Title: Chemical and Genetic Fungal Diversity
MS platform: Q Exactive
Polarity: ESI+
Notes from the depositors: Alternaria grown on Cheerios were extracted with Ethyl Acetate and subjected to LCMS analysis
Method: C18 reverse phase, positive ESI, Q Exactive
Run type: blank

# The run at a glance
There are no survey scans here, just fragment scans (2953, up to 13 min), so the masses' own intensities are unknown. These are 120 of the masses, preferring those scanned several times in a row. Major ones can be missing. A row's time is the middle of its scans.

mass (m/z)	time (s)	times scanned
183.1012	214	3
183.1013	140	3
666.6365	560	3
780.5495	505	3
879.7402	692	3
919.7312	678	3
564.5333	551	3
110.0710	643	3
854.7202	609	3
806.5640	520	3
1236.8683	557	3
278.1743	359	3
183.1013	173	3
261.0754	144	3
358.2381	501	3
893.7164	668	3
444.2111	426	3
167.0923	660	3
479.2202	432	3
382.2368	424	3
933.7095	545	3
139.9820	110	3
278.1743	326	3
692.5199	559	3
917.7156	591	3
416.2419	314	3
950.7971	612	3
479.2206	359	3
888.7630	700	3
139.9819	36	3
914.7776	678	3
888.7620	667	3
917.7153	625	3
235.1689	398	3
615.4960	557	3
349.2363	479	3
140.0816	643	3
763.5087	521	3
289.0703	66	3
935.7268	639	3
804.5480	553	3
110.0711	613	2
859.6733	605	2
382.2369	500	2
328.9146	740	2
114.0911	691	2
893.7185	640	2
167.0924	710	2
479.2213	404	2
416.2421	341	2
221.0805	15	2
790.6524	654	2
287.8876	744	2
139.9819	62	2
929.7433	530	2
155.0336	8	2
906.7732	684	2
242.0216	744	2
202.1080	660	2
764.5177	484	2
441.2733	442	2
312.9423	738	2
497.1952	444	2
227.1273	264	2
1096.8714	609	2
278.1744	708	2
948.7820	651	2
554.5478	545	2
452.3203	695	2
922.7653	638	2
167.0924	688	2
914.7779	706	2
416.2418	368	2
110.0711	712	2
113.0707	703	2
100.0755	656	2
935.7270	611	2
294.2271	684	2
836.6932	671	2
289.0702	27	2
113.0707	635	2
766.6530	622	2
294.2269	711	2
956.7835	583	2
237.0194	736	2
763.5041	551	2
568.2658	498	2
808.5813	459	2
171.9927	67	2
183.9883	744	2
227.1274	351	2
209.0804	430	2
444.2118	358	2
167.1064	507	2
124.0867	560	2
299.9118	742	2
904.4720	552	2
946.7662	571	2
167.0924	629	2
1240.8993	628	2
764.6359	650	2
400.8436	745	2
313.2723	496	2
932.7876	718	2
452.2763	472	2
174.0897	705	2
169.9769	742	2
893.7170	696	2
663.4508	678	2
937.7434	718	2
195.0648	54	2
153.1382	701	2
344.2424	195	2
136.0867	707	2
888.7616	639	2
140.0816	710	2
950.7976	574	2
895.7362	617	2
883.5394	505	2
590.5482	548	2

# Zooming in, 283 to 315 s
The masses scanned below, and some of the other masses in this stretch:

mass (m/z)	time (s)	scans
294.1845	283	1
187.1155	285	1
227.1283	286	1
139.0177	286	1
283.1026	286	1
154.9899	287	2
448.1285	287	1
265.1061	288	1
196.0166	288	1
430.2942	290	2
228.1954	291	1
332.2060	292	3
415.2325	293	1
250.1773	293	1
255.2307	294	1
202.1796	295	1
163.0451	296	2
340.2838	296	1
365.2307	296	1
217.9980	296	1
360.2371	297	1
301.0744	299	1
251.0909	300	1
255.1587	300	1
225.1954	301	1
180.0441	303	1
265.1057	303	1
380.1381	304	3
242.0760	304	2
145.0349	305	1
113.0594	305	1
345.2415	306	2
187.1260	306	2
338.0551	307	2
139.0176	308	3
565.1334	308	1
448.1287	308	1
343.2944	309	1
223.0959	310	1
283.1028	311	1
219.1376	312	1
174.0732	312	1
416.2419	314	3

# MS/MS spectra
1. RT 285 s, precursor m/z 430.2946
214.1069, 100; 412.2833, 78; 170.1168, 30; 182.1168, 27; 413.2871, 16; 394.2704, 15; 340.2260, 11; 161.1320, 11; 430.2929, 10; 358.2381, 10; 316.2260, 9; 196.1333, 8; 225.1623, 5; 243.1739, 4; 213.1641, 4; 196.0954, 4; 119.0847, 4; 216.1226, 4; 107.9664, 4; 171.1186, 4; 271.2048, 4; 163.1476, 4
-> C26H39NO4, [M+H]+, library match (level 2). SMILES CCC(C)c1c(O)c(C(=O)C2C3C(C)CC(C)CC3C=CC2C2(C)OC2C)c(O)n1C.
Assigned peaks:
- 430.2929: precursor
- 412.2833: C26H38NO3+
- 358.2381: C22H32NO3+ (piece *C1C=CC2CC(C)CC(C)C2C1C(=O)c1c(O)c(C(C)CC)n(C)c1O)
- 340.2260: C22H30NO2+
- 316.2260: C20H30NO2+
- 243.1739: C17H23O+
- 225.1623: C17H21+
- 214.1069: C10H16NO4+
- 213.1641: C16H21+
- 196.1333: C11H18NO2+
- 196.0954: C10H14NO3+ (piece *C(=O)c1c(O)c(C(C)CC)n(C)c1O)
- 182.1168: C10H16NO2+
- 170.1168: C9H16NO2+ (piece *c1c(O)c(C(C)CC)n(C)c1O)
- 163.1476: C12H19+
- 161.1320: C12H17+
- 119.0847: C9H11+

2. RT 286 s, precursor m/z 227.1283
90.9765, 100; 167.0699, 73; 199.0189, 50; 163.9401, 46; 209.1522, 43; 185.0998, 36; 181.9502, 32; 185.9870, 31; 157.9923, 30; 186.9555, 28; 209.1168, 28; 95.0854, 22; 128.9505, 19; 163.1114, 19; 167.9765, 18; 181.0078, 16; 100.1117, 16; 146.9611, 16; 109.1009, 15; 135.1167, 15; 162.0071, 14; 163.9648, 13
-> Ion formula probably C12H19O4+. A better scan would help confirm this. Much of the strong signal is not assigned to this ion.

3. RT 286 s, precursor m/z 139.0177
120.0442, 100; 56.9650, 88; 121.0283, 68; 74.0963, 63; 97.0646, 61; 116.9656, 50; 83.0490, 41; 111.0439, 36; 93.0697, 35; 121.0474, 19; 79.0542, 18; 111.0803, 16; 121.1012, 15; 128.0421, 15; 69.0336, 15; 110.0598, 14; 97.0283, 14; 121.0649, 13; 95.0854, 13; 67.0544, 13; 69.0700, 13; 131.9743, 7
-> Reads as calcium adduct ion (CaC4H7N2O+). A better scan would help confirm this. Estimated probability 0.77.

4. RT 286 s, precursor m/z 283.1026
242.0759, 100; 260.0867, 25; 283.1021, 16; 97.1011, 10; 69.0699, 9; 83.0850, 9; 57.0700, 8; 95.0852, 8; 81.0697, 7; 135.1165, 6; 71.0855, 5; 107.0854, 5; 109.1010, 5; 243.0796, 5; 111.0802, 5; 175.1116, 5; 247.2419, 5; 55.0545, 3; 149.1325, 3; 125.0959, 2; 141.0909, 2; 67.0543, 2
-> Small ions: 83.0850 C6H11+, 81.0697 C6H9+, 71.0855 C5H11+, 69.0699 C5H9+, 57.0700 C4H9+. Tentative formulas, best first: C14H20ClN2S+ 0.19. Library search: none.

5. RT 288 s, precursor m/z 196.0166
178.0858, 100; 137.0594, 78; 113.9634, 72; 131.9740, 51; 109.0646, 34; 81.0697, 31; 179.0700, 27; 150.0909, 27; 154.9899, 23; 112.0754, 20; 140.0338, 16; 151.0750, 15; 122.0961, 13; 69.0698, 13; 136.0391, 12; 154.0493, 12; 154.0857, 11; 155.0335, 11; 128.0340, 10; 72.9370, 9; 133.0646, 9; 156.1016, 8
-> Formula: undetermined. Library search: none.

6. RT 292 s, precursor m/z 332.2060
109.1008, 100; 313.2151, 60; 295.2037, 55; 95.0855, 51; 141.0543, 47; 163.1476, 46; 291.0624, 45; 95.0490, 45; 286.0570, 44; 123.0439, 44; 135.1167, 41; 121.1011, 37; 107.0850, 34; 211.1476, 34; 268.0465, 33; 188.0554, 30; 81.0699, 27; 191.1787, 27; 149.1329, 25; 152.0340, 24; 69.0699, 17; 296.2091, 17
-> Ion formula probably C16H30NO6+. A better scan would help confirm this. Estimated probability 0.83.
Assigned peaks:
- 191.1787: C14H23+
- 188.0554: C7H10NO5+
- 163.1476: C12H19+
- 152.0340: C7H6NO3+
- 149.1329: C11H17+
- 141.0543: C7H9O3+
- 135.1167: C10H15+
- 123.0439: C7H7O2+
- 121.1011: C9H13+
- 109.1008: C8H13+
- 107.0850: C8H11+
- 95.0855: C7H11+
- 95.0490: C6H7O+
- 81.0699: C6H9+
- 69.0699: C5H9+

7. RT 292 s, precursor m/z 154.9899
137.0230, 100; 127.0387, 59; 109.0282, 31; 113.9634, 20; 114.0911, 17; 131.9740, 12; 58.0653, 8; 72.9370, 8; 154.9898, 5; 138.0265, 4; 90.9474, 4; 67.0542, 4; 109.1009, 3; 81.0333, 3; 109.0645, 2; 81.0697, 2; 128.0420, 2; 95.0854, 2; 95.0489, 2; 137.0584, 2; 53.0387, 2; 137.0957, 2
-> Reads as iron adduct ion (FeC4H7N2O+). A better scan would help confirm this. Estimated probability 0.91.

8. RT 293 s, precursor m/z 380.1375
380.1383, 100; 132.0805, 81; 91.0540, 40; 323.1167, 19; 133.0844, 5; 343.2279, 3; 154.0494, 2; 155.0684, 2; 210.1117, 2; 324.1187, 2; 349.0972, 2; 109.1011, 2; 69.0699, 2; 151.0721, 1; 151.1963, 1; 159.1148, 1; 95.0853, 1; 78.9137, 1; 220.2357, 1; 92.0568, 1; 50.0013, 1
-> Likely Benzomalvin B, CN1C(=O)c2ccccc2-n2c(nc3ccccc3c2=O)C1=Cc1ccccc1 (C24H17N3O2, [M+H]+). Estimated probability 0.72.
Assigned peaks:
- 380.1383: precursor
- 323.1167: C22H15N2O+
- 132.0805: C9H10N+
- 91.0540: C7H7+ benzyl/tropylium
Candidates for C24H17N3O2 [M+H]+, with the chance of each:
- Benzomalvin B, CN1C(=O)c2ccccc2-n2c(nc3ccccc3c2=O)C1=Cc1ccccc1 0.72
- not listed 0.28

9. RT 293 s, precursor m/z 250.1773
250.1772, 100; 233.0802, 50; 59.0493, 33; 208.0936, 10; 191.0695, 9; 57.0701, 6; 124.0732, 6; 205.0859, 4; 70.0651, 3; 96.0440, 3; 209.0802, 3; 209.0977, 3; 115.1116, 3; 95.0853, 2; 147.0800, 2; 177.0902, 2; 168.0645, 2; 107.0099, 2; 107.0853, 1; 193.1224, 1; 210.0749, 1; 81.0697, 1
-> Ion formula C13H25NNaO2+; adduct and structure open. Another ion of the same compound would help confirm this.

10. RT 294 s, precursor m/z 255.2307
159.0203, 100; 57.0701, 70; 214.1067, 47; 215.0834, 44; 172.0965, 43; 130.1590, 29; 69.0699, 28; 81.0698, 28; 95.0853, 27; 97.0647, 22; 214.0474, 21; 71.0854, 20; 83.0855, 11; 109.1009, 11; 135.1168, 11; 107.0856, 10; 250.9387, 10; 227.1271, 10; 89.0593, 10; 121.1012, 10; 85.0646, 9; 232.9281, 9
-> Ion formula C16H31O2+; adduct and structure open. Much of the strong signal is not assigned to this ion.

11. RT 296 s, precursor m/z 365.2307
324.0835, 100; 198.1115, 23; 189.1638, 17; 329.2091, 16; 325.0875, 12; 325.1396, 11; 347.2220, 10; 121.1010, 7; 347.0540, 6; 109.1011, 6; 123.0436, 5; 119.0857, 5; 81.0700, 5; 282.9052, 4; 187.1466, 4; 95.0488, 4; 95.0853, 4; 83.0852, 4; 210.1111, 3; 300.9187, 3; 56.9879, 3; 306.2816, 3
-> Ion formula C21H33O5+; adduct and structure open. A better scan would help confirm this. Much of the strong signal is not assigned to this ion.

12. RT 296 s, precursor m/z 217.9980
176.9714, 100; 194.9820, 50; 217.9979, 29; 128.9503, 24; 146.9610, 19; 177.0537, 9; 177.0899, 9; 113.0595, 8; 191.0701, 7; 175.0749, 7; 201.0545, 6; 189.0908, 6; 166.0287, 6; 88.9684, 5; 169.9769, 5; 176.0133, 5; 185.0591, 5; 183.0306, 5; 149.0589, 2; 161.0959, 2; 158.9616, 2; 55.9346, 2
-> Likely inorganic or metal-containing ion. Estimated probability 0.80.

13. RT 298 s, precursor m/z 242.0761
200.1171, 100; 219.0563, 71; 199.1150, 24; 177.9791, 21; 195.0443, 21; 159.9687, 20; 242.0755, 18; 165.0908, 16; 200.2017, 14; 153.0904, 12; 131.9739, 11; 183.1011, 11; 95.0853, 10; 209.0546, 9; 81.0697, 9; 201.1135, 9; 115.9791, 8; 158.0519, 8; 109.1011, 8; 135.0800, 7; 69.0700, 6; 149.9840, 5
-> Formula: undetermined. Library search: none.

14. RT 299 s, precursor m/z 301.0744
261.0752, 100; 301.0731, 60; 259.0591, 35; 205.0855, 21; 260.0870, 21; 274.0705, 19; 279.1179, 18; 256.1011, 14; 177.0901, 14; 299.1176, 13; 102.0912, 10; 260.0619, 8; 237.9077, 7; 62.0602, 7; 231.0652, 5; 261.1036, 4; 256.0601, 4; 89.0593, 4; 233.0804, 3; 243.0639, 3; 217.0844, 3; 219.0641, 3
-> Ion formula C18H15NaOP+; adduct and structure open. Another ion of the same compound would help confirm this. Much of the strong signal is not assigned to this ion.

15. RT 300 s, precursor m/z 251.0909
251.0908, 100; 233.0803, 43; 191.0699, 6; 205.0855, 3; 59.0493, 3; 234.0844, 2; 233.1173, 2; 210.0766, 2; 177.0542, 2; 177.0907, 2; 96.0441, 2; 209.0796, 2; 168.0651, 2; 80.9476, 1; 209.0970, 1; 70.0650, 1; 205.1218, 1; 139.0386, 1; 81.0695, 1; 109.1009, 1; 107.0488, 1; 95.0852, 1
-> Tentatively Citrinin, CC1=C2C(=COC(C)C2C)C(=O)C(C(=O)O)=C1O (C13H14O5, [M+H]+). Estimated probability 0.66. Class: Benzopyrans.
Assigned peaks:
- 251.0908: precursor
- 233.0803: C13H13O4+
- 205.0855: C12H13O3+
- 191.0699: C11H11O3+
- 177.0907: C11H13O2+
- 177.0542: C10H9O3+
- 59.0493: C3H7O+
Candidates for C13H14O5 [M+H]+, with the chance of each:
- Citrinin, CC1=C2C(=COC(C)C2C)C(=O)C(C(=O)O)=C1O 0.66
- not listed 0.34

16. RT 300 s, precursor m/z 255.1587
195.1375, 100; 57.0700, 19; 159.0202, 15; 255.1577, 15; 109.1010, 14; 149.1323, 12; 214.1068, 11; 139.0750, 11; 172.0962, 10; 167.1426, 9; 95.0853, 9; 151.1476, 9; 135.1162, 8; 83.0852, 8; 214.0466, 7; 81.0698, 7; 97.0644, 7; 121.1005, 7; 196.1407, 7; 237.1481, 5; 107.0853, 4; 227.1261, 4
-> C14H23O4+; most likely C14H22O4 as [M+H]+. No structure assigned. Estimated probability 0.79.
Assigned peaks:
- 255.1577: precursor
- 237.1481: C14H21O3+
- 195.1375: C12H19O2+
- 167.1426: C11H19O+
- 151.1476: C11H19+
- 149.1323: C11H17+
- 139.0750: C8H11O2+
- 135.1162: C10H15+
- 121.1005: C9H13+
- 109.1010: C8H13+
- 97.0644: C6H9O+
- 95.0853: C7H11+
- 83.0852: C6H11+
- 81.0698: C6H9+
- 57.0700: C4H9+

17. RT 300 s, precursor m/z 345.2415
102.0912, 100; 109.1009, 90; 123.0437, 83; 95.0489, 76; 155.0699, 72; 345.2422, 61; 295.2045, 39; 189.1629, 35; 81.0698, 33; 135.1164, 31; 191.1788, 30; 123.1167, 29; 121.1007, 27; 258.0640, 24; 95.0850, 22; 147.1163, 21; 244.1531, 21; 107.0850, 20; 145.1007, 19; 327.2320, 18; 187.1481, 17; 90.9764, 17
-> Ion formula C22H33O3+; adduct and structure open. Estimated probability 0.98. Class: Prenol lipids.
Assigned peaks:
- 345.2422: precursor
- 327.2320: C22H31O2+
- 295.2045: C21H27O+
- 191.1788: C14H23+
- 189.1629: C14H21+
- 187.1481: C14H19+
- 155.0699: C8H11O3+
- 147.1163: C11H15+
- 145.1007: C11H13+
- 135.1164: C10H15+
- 123.1167: C9H15+
- 123.0437: C7H7O2+
- 121.1007: C9H13+
- 109.1009: C8H13+
- 107.0850: C8H11+
- 95.0850: C7H11+
- 95.0489: C6H7O+
- 81.0698: C6H9+

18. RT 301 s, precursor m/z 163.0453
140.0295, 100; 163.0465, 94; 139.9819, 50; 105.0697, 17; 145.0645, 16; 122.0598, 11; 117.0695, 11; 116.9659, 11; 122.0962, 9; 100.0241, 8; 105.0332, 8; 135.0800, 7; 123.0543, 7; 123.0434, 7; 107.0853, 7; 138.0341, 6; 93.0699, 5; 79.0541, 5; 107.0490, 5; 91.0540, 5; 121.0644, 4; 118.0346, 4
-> Small ions: 117.0695 C9H9+. Formula: undetermined. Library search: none.

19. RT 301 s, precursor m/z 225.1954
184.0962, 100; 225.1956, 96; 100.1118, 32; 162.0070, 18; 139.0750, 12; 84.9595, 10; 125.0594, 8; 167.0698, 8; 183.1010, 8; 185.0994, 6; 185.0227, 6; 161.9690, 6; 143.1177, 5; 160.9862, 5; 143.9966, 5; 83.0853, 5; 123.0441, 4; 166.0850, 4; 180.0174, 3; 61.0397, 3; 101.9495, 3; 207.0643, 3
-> Ion formula probably C13H25N2O+. Much of the strong signal is not assigned to this ion.

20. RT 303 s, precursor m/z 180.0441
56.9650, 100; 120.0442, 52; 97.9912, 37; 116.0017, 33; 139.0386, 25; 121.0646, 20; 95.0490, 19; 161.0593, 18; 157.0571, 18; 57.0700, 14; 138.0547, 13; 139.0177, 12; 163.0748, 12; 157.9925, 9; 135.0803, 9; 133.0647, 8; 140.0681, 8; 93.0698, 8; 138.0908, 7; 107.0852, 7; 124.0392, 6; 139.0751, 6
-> Reads as calcium adduct ion (CaC6H10N3O+). A better scan would help confirm this. Estimated probability 0.88.

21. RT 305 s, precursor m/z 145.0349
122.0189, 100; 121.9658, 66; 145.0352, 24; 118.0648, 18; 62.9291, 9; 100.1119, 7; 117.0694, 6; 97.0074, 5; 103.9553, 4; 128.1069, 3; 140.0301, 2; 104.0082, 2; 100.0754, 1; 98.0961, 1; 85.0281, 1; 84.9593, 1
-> Formula: undetermined. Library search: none.

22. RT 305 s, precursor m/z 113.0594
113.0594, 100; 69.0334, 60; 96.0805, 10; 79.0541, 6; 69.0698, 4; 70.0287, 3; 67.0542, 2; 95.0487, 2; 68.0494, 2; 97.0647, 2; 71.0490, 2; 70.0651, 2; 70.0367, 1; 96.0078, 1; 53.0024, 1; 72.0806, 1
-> Tentatively (Hydroxyethyl)methacrylate, C=C(C)C(=O)OCCO (C6H10O3, [M+H-H2O]+). Estimated probability 0.67.
Assigned peaks:
- 113.0594: precursor
- 69.0698: C5H9+
- 69.0334: C4H5O+
Candidates for C6H10O3 [M+H-H2O]+, with the chance of each:
- (Hydroxyethyl)methacrylate, C=C(C)C(=O)OCCO 0.67
- not listed 0.33

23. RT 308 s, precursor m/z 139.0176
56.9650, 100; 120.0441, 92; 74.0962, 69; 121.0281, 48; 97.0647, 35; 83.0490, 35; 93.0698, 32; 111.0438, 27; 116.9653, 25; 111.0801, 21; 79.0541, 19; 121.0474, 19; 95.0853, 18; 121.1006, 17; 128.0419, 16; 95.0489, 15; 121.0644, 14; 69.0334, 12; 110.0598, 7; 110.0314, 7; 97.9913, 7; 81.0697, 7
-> Reads as calcium adduct ion (CaC4H7N2O+). A better scan would help confirm this. Estimated probability 0.77.

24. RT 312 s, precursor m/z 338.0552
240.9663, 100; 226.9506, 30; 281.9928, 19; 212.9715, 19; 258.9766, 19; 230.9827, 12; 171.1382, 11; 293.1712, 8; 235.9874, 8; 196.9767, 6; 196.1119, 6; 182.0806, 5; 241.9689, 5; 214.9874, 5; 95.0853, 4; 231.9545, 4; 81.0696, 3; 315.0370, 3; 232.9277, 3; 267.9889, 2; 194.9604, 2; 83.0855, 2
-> Likely inorganic or metal-containing ion. Estimated probability 0.80.

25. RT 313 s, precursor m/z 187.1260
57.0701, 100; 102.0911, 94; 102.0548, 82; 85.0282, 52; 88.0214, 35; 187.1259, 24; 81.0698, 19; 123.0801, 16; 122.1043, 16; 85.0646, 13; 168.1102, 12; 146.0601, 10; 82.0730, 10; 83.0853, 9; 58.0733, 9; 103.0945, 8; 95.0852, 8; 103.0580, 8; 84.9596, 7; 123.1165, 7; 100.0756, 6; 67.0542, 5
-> Small ions: 123.1165 C9H15+, 95.0852 C7H11+, 83.0853 C6H11+, 81.0698 C6H9+, 67.0542 C5H7+, 57.0701 C4H9+. Formula: undetermined. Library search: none.

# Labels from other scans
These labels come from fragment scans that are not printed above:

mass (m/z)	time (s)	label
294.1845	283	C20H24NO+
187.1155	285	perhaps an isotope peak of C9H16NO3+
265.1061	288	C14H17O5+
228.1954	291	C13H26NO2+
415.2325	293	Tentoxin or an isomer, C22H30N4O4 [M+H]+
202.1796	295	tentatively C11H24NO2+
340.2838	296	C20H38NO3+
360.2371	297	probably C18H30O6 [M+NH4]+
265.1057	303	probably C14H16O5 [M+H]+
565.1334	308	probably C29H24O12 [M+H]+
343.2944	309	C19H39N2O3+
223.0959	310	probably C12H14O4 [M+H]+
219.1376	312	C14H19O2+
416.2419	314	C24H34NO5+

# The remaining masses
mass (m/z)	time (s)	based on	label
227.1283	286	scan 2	tentatively C12H19O4+ (the spectrum may be mixed)
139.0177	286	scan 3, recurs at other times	probably a calcium adduct ion (perhaps background, or a peak's tail)
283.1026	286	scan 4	no label
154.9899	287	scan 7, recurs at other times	probably an iron adduct ion (perhaps background, or a peak's tail)
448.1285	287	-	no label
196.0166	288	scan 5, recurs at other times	no label (perhaps background, or a peak's tail)
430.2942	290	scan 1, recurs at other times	putatively CCC(C)c1c(O)c(C(=O)C2C3C(C)CC(C)CC3C=CC2C2(C)OC2C)c(O)n1C, C26H39NO4 [M+H]+ (perhaps background, or a peak's tail)
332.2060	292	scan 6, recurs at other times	tentatively C16H30NO6+ (perhaps background, or a peak's tail)
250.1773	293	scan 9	probably C13H25NNaO2+
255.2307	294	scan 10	probably C16H31O2+ (the spectrum may be mixed)
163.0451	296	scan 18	no label
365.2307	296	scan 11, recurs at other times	probably C21H33O5+ (the spectrum may be mixed) (perhaps background, or a peak's tail)
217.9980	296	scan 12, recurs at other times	probably an inorganic or metal-containing ion (perhaps background, or a peak's tail)
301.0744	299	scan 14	probably C18H15NaOP+ (the spectrum may be mixed)
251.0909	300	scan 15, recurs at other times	tentatively Citrinin, C13H14O5 [M+H]+ (perhaps background, or a peak's tail)
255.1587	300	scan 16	probably C14H22O4 [M+H]+
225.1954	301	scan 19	tentatively C13H25N2O+ (the spectrum may be mixed)
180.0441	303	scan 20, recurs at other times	probably a calcium adduct ion (perhaps background, or a peak's tail)
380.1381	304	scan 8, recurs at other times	likely Benzomalvin B, C24H17N3O2 [M+H]+ (perhaps background, or a peak's tail)
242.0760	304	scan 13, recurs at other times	no label (perhaps background, or a peak's tail)
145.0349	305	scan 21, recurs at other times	no label (perhaps background, or a peak's tail)
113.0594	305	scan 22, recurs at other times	tentatively (Hydroxyethyl)methacrylate, C6H10O3 [M+H-H2O]+, usually a lab contaminant (perhaps background, or a peak's tail)
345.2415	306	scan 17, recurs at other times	C22H33O3+ (perhaps background, or a peak's tail)
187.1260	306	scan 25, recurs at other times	no label (perhaps background, or a peak's tail)
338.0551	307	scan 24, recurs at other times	probably an inorganic or metal-containing ion (perhaps background, or a peak's tail)
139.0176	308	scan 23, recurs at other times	probably a calcium adduct ion (perhaps background, or a peak's tail)
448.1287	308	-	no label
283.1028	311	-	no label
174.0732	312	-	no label